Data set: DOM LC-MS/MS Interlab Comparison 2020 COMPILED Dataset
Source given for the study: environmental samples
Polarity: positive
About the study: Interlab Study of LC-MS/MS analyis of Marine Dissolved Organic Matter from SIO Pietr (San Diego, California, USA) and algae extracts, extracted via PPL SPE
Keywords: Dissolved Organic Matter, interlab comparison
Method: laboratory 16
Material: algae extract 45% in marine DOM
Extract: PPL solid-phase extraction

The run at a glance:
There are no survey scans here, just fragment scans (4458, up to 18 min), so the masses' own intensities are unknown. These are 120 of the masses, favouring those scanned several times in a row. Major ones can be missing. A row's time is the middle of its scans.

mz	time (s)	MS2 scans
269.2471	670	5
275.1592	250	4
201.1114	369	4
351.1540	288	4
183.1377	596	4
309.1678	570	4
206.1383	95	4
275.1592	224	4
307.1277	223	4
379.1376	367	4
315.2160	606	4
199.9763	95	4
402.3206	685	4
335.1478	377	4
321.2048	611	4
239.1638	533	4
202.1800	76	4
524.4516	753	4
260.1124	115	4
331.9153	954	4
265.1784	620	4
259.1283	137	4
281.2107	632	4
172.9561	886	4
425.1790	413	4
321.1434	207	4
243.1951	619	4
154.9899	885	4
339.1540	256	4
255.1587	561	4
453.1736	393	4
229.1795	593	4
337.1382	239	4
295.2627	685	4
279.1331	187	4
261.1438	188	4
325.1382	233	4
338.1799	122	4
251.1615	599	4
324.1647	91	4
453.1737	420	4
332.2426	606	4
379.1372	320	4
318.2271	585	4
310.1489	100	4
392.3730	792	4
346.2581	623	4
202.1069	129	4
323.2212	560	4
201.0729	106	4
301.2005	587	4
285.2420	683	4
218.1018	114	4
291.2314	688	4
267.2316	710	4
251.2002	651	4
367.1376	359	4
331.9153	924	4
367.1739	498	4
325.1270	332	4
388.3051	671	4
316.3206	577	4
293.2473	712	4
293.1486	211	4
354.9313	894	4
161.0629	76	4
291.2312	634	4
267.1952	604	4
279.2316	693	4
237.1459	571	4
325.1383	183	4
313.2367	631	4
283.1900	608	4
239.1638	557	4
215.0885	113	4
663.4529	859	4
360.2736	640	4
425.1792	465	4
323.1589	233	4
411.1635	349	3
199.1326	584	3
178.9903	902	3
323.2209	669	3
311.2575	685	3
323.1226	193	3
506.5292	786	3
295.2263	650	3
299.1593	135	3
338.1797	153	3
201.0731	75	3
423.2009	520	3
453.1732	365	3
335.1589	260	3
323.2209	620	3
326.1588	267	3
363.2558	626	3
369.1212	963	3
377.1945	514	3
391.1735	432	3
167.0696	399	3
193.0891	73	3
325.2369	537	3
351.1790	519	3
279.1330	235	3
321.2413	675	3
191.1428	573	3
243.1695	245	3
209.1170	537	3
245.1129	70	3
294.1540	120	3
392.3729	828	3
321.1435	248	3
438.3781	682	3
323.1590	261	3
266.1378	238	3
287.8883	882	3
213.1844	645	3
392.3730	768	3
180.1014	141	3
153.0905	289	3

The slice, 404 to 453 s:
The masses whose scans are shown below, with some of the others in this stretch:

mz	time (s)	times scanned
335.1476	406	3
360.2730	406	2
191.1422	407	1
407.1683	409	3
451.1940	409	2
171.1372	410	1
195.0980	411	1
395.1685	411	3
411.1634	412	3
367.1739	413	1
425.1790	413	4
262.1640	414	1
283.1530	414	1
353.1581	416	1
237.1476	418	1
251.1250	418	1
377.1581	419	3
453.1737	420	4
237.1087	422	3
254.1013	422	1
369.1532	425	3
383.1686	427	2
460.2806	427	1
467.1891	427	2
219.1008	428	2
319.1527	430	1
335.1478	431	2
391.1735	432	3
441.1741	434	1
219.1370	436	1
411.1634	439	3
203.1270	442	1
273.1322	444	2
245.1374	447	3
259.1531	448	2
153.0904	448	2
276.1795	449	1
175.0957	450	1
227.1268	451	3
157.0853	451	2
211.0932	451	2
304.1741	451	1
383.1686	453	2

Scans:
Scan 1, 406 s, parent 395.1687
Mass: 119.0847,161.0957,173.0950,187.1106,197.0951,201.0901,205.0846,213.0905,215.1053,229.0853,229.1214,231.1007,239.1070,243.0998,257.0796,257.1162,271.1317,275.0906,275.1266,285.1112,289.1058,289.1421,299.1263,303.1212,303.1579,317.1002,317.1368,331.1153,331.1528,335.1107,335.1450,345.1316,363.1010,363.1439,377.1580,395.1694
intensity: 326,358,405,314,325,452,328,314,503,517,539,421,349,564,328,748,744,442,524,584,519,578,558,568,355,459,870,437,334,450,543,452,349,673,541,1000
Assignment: Likely formula C20H26O8 ([M+H]+, ion C20H27O8+). Estimated probability 0.96.
Fragment ions: 395.1694 = precursor | 377.1580 = C20H25O7+ (loss of H2O) | 363.1439 = C19H23O7+ (loss of CH4O) | 345.1316 = C19H21O6+ | 335.1107 = C17H19O7+ (loss of C3H8O) | 331.1528 = C19H23O5+ (loss of CH2O2 + H2O) | 317.1368 = C18H21O5+ (loss of C2H6O3) | 317.1002 = C17H17O6+ | 303.1579 = C18H23O4+ (loss of C2H4O4) | 303.1212 = C17H19O5+ (loss of C3H8O3) | 299.1263 = C18H19O4+ | 289.1421 = C17H21O4+ | 289.1058 = C16H17O5+ | 285.1112 = C17H17O4+ | 275.1266 = C16H19O4+ | 275.0906 = C15H15O5+ | 271.1317 = C17H19O3+ | 257.1162 = C16H17O3+ | 231.1007 = C14H15O3+ | 229.1214 = C15H17O2+ | 229.0853 = C14H13O3+ | 215.1053 = C14H15O2+ | 213.0905 = C14H13O2+ | 205.0846 = C12H13O3+ | 201.0901 = C13H13O2+ | 197.0951 = C14H13O+ | 187.1106 = C13H15O+ | 173.0950 = C12H13O+ | 161.0957 = C11H13O+ | 119.0847 = C9H11+

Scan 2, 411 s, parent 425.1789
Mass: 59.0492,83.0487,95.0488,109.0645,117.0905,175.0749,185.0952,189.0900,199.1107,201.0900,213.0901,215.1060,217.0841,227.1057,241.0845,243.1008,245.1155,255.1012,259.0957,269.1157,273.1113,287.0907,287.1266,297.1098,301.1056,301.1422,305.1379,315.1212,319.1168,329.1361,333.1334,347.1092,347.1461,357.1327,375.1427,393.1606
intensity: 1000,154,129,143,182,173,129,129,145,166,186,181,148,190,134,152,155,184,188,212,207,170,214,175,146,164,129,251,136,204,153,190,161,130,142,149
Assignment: Likely formula C21H28O9 ([M+H]+, ion C21H29O9+). Estimated probability 0.83.
Fragment ions: 375.1427 = C20H23O7+ | 357.1327 = C20H21O6+ | 333.1334 = C18H21O6+ (loss of C3H8O3) | 319.1168 = C17H19O6+ | 315.1212 = C18H19O5+ | 305.1379 = C17H21O5+ | 301.1422 = C18H21O4+ | 287.1266 = C17H19O4+ | 273.1113 = C16H17O4+ | 259.0957 = C15H15O4+ | 243.1008 = C15H15O3+ | 227.1057 = C15H15O2+ | 215.1060 = C14H15O2+ | 213.0901 = C14H13O2+ | 201.0900 = C13H13O2+ | 199.1107 = C14H15O+ | 189.0900 = C12H13O2+ | 185.0952 = C13H13O+ | 175.0749 = C11H11O2+ | 117.0905 = C6H13O2+ | 109.0645 = C7H9O+ | 95.0488 = C6H7O+ | 83.0487 = C5H7O+ | 59.0492 = C3H7O+

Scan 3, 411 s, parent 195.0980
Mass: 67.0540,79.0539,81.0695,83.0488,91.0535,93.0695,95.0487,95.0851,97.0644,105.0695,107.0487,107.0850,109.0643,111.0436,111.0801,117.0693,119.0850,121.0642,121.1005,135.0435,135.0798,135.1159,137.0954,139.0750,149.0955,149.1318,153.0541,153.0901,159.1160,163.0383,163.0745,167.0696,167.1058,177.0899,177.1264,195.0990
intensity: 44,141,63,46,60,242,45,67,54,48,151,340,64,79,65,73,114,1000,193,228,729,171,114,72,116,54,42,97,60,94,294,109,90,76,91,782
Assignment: Tentative composition C9H16NaO3+. The call may need more than this one scan. Estimated probability 0.73.
Fragment ions: 195.0990 = precursor | 153.0901 = C9H13O2+ | 139.0750 = C8H11O2+ | 137.0954 = C9H13O+ | 135.0798 = C9H11O+ | 121.1005 = C9H13+ | 121.0642 = C8H9O+ | 119.0850 = C9H11+ | 117.0693 = C9H9+ | 111.0801 = C7H11O+ (loss of C2H5NaO2) | 111.0436 = C6H7O2+ | 109.0643 = C7H9O+ | 107.0850 = C8H11+ | 107.0487 = C7H7O+ | 105.0695 = C8H9+ | 97.0644 = C6H9O+ (loss of C3H7NaO2) | 95.0851 = C7H11+ | 95.0487 = C6H7O+ | 93.0695 = C7H9+ | 91.0535 = C7H7+ | 83.0488 = C5H7O+ | 81.0695 = C6H9+ | 79.0539 = C6H7+ | 67.0540 = C5H7+

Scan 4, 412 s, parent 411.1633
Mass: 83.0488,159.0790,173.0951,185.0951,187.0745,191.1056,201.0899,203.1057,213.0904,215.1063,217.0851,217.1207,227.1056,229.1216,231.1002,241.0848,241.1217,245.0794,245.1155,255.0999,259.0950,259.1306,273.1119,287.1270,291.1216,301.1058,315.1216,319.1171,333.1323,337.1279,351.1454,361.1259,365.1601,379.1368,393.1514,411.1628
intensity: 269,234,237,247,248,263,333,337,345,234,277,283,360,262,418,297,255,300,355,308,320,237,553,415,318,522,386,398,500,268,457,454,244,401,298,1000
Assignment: Likely formula C20H26O9 ([M+H]+, ion C20H27O9+). Estimated probability 0.90.
Fragment ions: 411.1628 = precursor | 379.1368 = C19H23O8+ (loss of CH4O) | 361.1259 = C19H21O7+ | 337.1279 = C17H21O7+ (loss of C3H6O2) | 333.1323 = C18H21O6+ (loss of C2H6O3) | 319.1171 = C17H19O6+ (loss of C3H8O3) | 315.1216 = C18H19O5+ | 301.1058 = C17H17O5+ | 291.1216 = C16H19O5+ | 287.1270 = C17H19O4+ | 273.1119 = C16H17O4+ | 259.0950 = C15H15O4+ | 245.0794 = C14H13O4+ | 241.1217 = C16H17O2+ | 231.1002 = C14H15O3+ | 229.1216 = C15H17O2+ | 227.1056 = C15H15O2+ | 217.1207 = C14H17O2+ | 217.0851 = C13H13O3+ | 215.1063 = C14H15O2+ | 213.0904 = C14H13O2+ | 203.1057 = C13H15O2+ | 201.0899 = C13H13O2+ | 191.1056 = C12H15O2+ | 187.0745 = C12H11O2+ | 185.0951 = C13H13O+ | 173.0951 = C12H13O+ | 83.0488 = C5H7O+

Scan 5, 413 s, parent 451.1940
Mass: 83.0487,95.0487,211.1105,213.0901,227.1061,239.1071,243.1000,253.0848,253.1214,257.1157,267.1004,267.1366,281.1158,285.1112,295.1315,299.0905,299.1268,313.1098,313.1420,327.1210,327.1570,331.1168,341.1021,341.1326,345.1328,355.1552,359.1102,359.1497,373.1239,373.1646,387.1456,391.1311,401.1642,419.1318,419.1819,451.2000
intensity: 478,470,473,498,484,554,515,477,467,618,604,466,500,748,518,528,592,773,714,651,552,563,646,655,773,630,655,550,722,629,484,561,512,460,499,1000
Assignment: The ion is C23H31O9+. A better scan would help confirm this.

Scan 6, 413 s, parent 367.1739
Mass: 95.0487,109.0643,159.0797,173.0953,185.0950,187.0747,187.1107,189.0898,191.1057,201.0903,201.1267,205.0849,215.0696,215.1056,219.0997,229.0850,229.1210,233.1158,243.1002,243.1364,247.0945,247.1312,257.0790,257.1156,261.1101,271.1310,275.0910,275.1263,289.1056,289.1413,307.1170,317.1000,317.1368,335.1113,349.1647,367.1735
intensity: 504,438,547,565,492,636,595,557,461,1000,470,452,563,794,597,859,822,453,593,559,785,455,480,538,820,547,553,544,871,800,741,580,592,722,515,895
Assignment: Likely formula C19H26O7 ([M+H]+, ion C19H27O7+). Estimated probability 0.89.
Fragment ions: 367.1735 = precursor | 349.1647 = C19H25O6+ (loss of H2O) | 317.1368 = C18H21O5+ | 307.1170 = C16H19O6+ (loss of C3H8O) | 289.1056 = C16H17O5+ | 275.1263 = C16H19O4+ (loss of C3H8O3) | 257.1156 = C16H17O3+ | 247.1312 = C15H19O3+ | 243.1364 = C16H19O2+ | 233.1158 = C14H17O3+ | 229.1210 = C15H17O2+ | 215.1056 = C14H15O2+ | 205.0849 = C12H13O3+ | 201.1267 = C14H17O+ | 201.0903 = C13H13O2+ | 191.1057 = C12H15O2+ | 189.0898 = C12H13O2+ | 187.1107 = C13H15O+ | 187.0747 = C12H11O2+ | 185.0950 = C13H13O+ | 173.0953 = C12H13O+ | 159.0797 = C11H11O+ | 109.0643 = C7H9O+ | 95.0487 = C6H7O+

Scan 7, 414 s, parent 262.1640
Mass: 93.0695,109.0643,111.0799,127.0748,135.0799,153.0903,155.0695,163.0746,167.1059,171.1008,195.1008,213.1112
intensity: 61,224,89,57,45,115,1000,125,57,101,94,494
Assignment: Likely formula C12H20O5 ([M+NH4]+, ion C12H24NO5+). Estimated probability 0.99.
Fragment ions: 213.1112 = C11H17O4+ | 195.1008 = C11H15O3+ | 171.1008 = C9H15O3+ (loss of C3H9NO2) | 167.1059 = C10H15O2+ | 163.0746 = C10H11O2+ | 153.0903 = C9H13O2+ | 135.0799 = C9H11O+ | 127.0748 = C7H11O2+ | 111.0799 = C7H11O+ | 109.0643 = C7H9O+ | 93.0695 = C7H9+

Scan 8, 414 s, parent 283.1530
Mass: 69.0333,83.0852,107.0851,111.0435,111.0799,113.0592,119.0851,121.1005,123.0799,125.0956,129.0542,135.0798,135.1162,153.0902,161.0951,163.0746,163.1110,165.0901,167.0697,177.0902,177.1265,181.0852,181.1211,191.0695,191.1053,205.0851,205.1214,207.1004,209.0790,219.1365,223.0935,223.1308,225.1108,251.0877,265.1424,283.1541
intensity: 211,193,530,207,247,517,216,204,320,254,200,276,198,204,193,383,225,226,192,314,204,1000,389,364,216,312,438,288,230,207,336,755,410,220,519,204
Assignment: Likely formula C15H22O5 ([M+H]+, ion C15H23O5+). Estimated probability 0.89.
Fragment ions: 283.1541 = precursor | 265.1424 = C15H21O4+ (loss of H2O) | 225.1108 = C12H17O4+ (loss of C3H6O) | 219.1365 = C14H19O2+ (loss of CH2O2 + H2O) | 207.1004 = C12H15O3+ (loss of C3H8O2) | 205.1214 = C13H17O2+ (loss of C2H6O3) | 205.0851 = C12H13O3+ | 191.1053 = C12H15O2+ (loss of C3H8O3) | 181.1211 = C11H17O2+ | 181.0852 = C10H13O3+ | 177.1265 = C12H17O+ | 177.0902 = C11H13O2+ | 167.0697 = C9H11O3+ | 165.0901 = C10H13O2+ | 163.1110 = C11H15O+ | 163.0746 = C10H11O2+ | 161.0951 = C11H13O+ | 153.0902 = C9H13O2+ | 135.1162 = C10H15+ | 135.0798 = C9H11O+ | 129.0542 = C6H9O3+ | 125.0956 = C8H13O+ | 123.0799 = C8H11O+ | 121.1005 = C9H13+ | 119.0851 = C9H11+ | 113.0592 = C6H9O2+ | 111.0799 = C7H11O+ | 111.0435 = C6H7O2+ | 107.0851 = C8H11+ | 83.0852 = C6H11+ | 69.0333 = C4H5O+

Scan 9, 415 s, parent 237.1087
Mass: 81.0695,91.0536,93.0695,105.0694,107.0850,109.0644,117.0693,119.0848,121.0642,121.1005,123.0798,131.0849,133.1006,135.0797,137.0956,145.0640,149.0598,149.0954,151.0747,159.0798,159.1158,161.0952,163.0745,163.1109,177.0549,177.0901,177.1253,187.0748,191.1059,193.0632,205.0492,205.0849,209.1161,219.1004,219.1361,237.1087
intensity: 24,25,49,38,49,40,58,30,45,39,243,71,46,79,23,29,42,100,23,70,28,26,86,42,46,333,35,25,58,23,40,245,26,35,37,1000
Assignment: Likely formula C11H18O4 ([M+Na]+, ion C11H18NaO4+). Another ion of the same compound would help confirm this. Estimated probability 0.79.
Fragment ions: 237.1087 = precursor | 177.0901 = C11H13O2+ | 163.1109 = C11H15O+ | 163.0745 = C10H11O2+ | 161.0952 = C11H13O+ | 159.0798 = C11H11O+ | 151.0747 = C9H11O2+ | 149.0954 = C10H13O+ | 149.0598 = C9H9O2+ | 145.0640 = C10H9O+ | 137.0956 = C9H13O+ | 135.0797 = C9H11O+ | 133.1006 = C10H13+ | 131.0849 = C10H11+ | 123.0798 = C8H11O+ | 121.1005 = C9H13+ | 121.0642 = C8H9O+ | 119.0848 = C9H11+ | 117.0693 = C9H9+ | 109.0644 = C7H9O+ | 107.0850 = C8H11+ | 105.0694 = C8H9+ | 93.0695 = C7H9+ | 91.0536 = C7H7+ | 81.0695 = C6H9+

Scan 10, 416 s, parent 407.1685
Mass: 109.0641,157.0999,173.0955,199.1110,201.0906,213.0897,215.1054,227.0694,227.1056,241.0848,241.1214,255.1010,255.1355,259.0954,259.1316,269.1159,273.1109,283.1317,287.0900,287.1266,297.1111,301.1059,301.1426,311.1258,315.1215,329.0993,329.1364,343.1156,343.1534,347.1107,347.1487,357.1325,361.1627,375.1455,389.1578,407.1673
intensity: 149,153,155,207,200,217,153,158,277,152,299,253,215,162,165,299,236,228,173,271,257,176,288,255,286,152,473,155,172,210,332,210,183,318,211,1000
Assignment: Likely formula C21H26O8 ([M+H]+, ion C21H27O8+). Estimated probability 0.86.
Fragment ions: 407.1673 = precursor | 389.1578 = C21H25O7+ (loss of H2O) | 361.1627 = C20H25O6+ (loss of CH2O2) | 357.1325 = C20H21O6+ | 347.1487 = C19H23O6+ (loss of C2H4O2) | 347.1107 = C18H19O7+ (loss of C3H8O) | 343.1534 = C20H23O5+ (loss of CH2O2 + H2O) | 343.1156 = C19H19O6+ | 329.1364 = C19H21O5+ (loss of C2H6O3) | 315.1215 = C18H19O5+ (loss of C3H8O3) | 311.1258 = C19H19O4+ | 301.1426 = C18H21O4+ | 301.1059 = C17H17O5+ | 297.1111 = C18H17O4+ | 287.1266 = C17H19O4+ | 287.0900 = C16H15O5+ | 283.1317 = C18H19O3+ | 273.1109 = C16H17O4+ | 269.1159 = C17H17O3+ | 259.1316 = C16H19O3+ | 259.0954 = C15H15O4+ | 255.1010 = C16H15O3+ | 241.1214 = C16H17O2+ | 241.0848 = C15H13O3+ | 227.1056 = C15H15O2+ | 227.0694 = C14H11O3+ | 215.1054 = C14H15O2+ | 213.0897 = C14H13O2+ | 201.0906 = C13H13O2+ | 199.1110 = C14H15O+ | 173.0955 = C12H13O+ | 157.0999 = C12H13+ | 109.0641 = C7H9O+

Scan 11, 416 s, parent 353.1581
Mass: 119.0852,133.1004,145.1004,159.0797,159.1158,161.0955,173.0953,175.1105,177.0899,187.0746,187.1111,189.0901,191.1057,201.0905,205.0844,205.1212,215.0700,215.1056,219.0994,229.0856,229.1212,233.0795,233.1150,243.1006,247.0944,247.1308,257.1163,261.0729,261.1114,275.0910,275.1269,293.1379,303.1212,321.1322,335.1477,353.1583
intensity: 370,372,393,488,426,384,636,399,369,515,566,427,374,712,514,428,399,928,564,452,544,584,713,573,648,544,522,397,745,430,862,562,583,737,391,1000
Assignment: Likely formula C18H24O7 ([M+H]+, ion C18H25O7+). Estimated probability 0.87.
Fragment ions: 353.1583 = precursor | 335.1477 = C18H23O6+ (loss of H2O) | 321.1322 = C17H21O6+ (loss of CH4O) | 303.1212 = C17H19O5+ | 293.1379 = C16H21O5+ (loss of C2H4O2) | 275.1269 = C16H19O4+ (loss of C2H6O3) | 275.0910 = C15H15O5+ | 261.1114 = C15H17O4+ (loss of C3H8O3) | 257.1163 = C16H17O3+ | 243.1006 = C15H15O3+ | 233.0795 = C13H13O4+ | 229.1212 = C15H17O2+ | 215.1056 = C14H15O2+ | 205.1212 = C13H17O2+ | 205.0844 = C12H13O3+ | 201.0905 = C13H13O2+ | 191.1057 = C12H15O2+ | 189.0901 = C12H13O2+ | 187.1111 = C13H15O+ | 187.0746 = C12H11O2+ | 177.0899 = C11H13O2+ | 175.1105 = C12H15O+ | 173.0953 = C12H13O+ | 161.0955 = C11H13O+ | 159.1158 = C12H15+ | 159.0797 = C11H11O+ | 145.1004 = C11H13+ | 133.1004 = C10H13+ | 119.0852 = C9H11+

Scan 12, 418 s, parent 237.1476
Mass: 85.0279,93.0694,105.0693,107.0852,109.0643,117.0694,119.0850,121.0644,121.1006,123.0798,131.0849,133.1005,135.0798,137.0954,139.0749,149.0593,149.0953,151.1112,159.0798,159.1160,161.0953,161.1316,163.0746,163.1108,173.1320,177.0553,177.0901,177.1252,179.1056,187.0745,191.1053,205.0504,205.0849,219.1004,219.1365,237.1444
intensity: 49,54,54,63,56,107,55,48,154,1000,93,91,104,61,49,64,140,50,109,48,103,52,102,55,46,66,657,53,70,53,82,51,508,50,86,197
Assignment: Likely formula C14H20O3 ([M+H]+, ion C14H21O3+). Estimated probability 0.85.
Fragment ions: 219.1365 = C14H19O2+ (loss of H2O) | 191.1053 = C12H15O2+ (loss of C2H6O) | 179.1056 = C11H15O2+ (loss of C3H6O) | 177.0901 = C11H13O2+ (loss of C3H8O) | 173.1320 = C13H17+ (loss of CH2O2 + H2O) | 163.1108 = C11H15O+ (loss of C3H6O2) | 163.0746 = C10H11O2+ (loss of C4H10O) | 161.1316 = C12H17+ (loss of C2H4O3) | 161.0953 = C11H13O+ (loss of C3H8O2) | 159.1160 = C12H15+ (loss of C2H6O3) | 159.0798 = C11H11O+ | 151.1112 = C10H15O+ (loss of C4H6O2) | 149.0953 = C10H13O+ (loss of C4H8O2) | 149.0593 = C9H9O2+ (loss of C5H12O) | 139.0749 = C8H11O2+ (loss of C6H10O) | 137.0954 = C9H13O+ | 135.0798 = C9H11O+ | 133.1005 = C10H13+ | 131.0849 = C10H11+ | 123.0798 = C8H11O+ | 121.1006 = C9H13+ | 121.0644 = C8H9O+ | 119.0850 = C9H11+ | 117.0694 = C9H9+ | 109.0643 = C7H9O+ | 107.0852 = C8H11+ | 105.0693 = C8H9+ | 93.0694 = C7H9+ | 85.0279 = C4H5O2+

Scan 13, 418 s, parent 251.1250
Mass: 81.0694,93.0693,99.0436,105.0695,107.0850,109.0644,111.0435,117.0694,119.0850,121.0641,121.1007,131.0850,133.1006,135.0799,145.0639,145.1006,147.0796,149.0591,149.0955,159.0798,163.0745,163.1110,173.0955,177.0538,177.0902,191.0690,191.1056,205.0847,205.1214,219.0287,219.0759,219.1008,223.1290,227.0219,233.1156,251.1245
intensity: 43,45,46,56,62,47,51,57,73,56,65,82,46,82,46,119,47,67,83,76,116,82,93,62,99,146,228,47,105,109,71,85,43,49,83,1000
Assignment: Likely formula C12H20O4 ([M+Na]+, ion C12H20NaO4+). A better scan would help confirm this. Estimated probability 0.85.
Fragment ions: 251.1245 = precursor | 223.1290 = C11H20NaO3+ (loss of CO) | 191.1056 = C12H15O2+ | 177.0902 = C11H13O2+ | 173.0955 = C12H13O+ | 163.1110 = C11H15O+ | 163.0745 = C10H11O2+ | 159.0798 = C11H11O+ | 149.0955 = C10H13O+ | 149.0591 = C9H9O2+ | 147.0796 = C10H11O+ | 145.1006 = C11H13+ | 145.0639 = C10H9O+ | 135.0799 = C9H11O+ | 133.1006 = C10H13+ | 131.0850 = C10H11+ | 121.1007 = C9H13+ | 121.0641 = C8H9O+ | 119.0850 = C9H11+ | 117.0694 = C9H9+ | 111.0435 = C6H7O2+ | 109.0644 = C7H9O+ | 107.0850 = C8H11+ | 105.0695 = C8H9+ | 99.0436 = C5H7O2+ | 93.0693 = C7H9+ | 81.0694 = C6H9+

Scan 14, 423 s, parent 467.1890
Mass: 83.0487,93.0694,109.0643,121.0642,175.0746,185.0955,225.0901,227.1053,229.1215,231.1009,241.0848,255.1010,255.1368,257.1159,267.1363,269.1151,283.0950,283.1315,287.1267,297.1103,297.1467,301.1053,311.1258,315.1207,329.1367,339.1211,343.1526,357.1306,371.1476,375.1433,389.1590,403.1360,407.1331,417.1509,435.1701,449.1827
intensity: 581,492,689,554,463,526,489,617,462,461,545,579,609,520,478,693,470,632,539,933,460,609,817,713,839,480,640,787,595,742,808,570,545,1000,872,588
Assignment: Tentative composition C23H31O10+. Estimated probability 0.86.
Fragment ions: 407.1331 = C20H23O9+ (loss of C3H8O) | 389.1590 = C21H25O7+ (loss of C2H6O3) | 375.1433 = C20H23O7+ (loss of C3H8O3) | 371.1476 = C21H23O6+ | 343.1526 = C20H23O5+ | 339.1211 = C20H19O5+ | 329.1367 = C19H21O5+ | 315.1207 = C18H19O5+ | 301.1053 = C17H17O5+ | 297.1467 = C19H21O3+ | 287.1267 = C17H19O4+ | 283.1315 = C18H19O3+ | 267.1363 = C18H19O2+ | 257.1159 = C16H17O3+ | 255.1368 = C17H19O2+ | 255.1010 = C16H15O3+ | 241.0848 = C15H13O3+ | 231.1009 = C14H15O3+ | 229.1215 = C15H17O2+ | 227.1053 = C15H15O2+ | 225.0901 = C15H13O2+ | 185.0955 = C13H13O+ | 175.0746 = C11H11O2+ | 121.0642 = C8H9O+ | 109.0643 = C7H9O+ | 93.0694 = C7H9+ | 83.0487 = C5H7O+

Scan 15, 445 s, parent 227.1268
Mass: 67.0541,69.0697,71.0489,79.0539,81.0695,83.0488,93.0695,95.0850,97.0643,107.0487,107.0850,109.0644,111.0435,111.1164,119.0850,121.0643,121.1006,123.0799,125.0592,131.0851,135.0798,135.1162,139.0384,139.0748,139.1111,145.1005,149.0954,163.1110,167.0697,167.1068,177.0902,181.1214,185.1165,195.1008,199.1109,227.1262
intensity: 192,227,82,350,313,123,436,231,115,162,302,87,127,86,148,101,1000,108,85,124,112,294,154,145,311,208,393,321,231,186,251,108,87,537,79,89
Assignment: Likely formula C12H18O4 ([M+H]+, ion C12H19O4+). Estimated probability 0.87.
Fragment ions: 227.1262 = precursor | 195.1008 = C11H15O3+ (loss of CH4O) | 185.1165 = C10H17O3+ (loss of C2H2O) | 181.1214 = C11H17O2+ (loss of CH2O2) | 177.0902 = C11H13O2+ | 167.1068 = C10H15O2+ (loss of C2H4O2) | 167.0697 = C9H11O3+ (loss of C3H8O) | 163.1110 = C11H15O+ (loss of CH2O2 + H2O) | 149.0954 = C10H13O+ (loss of C2H6O3) | 145.1005 = C11H13+ | 139.1111 = C9H15O+ (loss of C3H4O3) | 139.0748 = C8H11O2+ (loss of C4H8O2) | 139.0384 = C7H7O3+ (loss of C5H12O) | 135.1162 = C10H15+ (loss of C2H4O4) | 135.0798 = C9H11O+ (loss of C3H8O3) | 131.0851 = C10H11+ | 125.0592 = C7H9O2+ | 123.0799 = C8H11O+ | 121.1006 = C9H13+ | 121.0643 = C8H9O+ | 119.0850 = C9H11+ | 111.1164 = C8H15+ | 111.0435 = C6H7O2+ | 109.0644 = C7H9O+ | 107.0850 = C8H11+ | 107.0487 = C7H7O+ | 97.0643 = C6H9O+ | 95.0850 = C7H11+ | 93.0695 = C7H9+ | 83.0488 = C5H7O+ | 81.0695 = C6H9+ | 79.0539 = C6H7+ | 71.0489 = C4H7O+ | 69.0697 = C5H9+ | 67.0541 = C5H7+

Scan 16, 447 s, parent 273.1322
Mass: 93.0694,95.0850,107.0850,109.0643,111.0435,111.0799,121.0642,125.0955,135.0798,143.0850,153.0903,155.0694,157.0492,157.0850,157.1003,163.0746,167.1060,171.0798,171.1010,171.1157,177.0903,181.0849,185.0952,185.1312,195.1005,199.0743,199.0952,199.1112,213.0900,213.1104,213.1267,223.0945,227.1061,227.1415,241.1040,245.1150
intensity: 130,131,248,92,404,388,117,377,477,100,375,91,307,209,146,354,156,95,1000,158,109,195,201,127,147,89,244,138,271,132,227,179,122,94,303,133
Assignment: Likely formula C13H20O6 ([M+H]+, ion C13H21O6+). Estimated probability 0.89.
Fragment ions: 199.0952 = C10H15O4+ (loss of C3H6O2) | 195.1005 = C11H15O3+ (loss of C2H6O3) | 181.0849 = C10H13O3+ (loss of C3H8O3) | 177.0903 = C11H13O2+ | 171.1010 = C9H15O3+ | 171.0798 = C12H11O+ | 167.1060 = C10H15O2+ | 163.0746 = C10H11O2+ | 157.1003 = C12H13+ | 157.0850 = C8H13O3+ | 157.0492 = C7H9O4+ | 155.0694 = C8H11O3+ | 153.0903 = C9H13O2+ | 143.0850 = C11H11+ | 135.0798 = C9H11O+ | 125.0955 = C8H13O+ | 121.0642 = C8H9O+ | 111.0799 = C7H11O+ | 111.0435 = C6H7O2+ | 109.0643 = C7H9O+ | 107.0850 = C8H11+ | 95.0850 = C7H11+ | 93.0694 = C7H9+

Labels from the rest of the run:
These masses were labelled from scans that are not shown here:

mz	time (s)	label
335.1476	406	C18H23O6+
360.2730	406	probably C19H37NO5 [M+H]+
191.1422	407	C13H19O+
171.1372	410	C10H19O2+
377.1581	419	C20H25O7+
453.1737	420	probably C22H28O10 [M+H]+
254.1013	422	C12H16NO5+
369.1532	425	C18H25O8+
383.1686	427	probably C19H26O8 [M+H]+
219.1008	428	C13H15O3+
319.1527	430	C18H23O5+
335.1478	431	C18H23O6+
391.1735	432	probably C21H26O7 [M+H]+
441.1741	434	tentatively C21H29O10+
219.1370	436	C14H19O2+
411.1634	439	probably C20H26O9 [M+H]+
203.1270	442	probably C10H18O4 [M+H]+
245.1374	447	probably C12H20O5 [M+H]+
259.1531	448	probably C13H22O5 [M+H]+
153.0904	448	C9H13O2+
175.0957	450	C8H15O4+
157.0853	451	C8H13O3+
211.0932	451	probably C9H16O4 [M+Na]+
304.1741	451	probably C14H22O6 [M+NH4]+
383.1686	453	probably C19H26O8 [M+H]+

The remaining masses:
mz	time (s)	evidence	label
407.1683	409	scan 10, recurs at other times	probably C21H26O8 [M+H]+ (perhaps background, or a peak's tail)
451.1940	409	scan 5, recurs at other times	probably C23H31O9+ (perhaps background, or a peak's tail)
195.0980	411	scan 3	tentatively C9H16NaO3+
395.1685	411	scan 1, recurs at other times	probably C20H26O8 [M+H]+ (perhaps background, or a peak's tail)
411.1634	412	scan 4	probably C20H26O9 [M+H]+
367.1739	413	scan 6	probably C19H26O7 [M+H]+
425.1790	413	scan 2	probably C21H28O9 [M+H]+
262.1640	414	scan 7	probably C12H20O5 [M+NH4]+
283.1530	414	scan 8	probably C15H22O5 [M+H]+
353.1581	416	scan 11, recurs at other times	probably C18H24O7 [M+H]+ (perhaps background, or a peak's tail)
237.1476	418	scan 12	probably C14H20O3 [M+H]+
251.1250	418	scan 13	probably C12H20O4 [M+Na]+
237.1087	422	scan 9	probably C11H18O4 [M+Na]+
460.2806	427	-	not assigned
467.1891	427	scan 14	tentatively C23H31O10+
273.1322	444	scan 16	probably C13H20O6 [M+H]+
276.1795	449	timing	probably [M+NH4]+ of the molecule that gives 259.1531 (C13H22O5)
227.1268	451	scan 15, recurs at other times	probably C12H18O4 [M+H]+ (perhaps background, or a peak's tail)

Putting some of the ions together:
- At 448 s, 2 masses probably come from one molecule, C13H22O5: 259.1531 [M+H]+ and 276.1795 [M+NH4]+.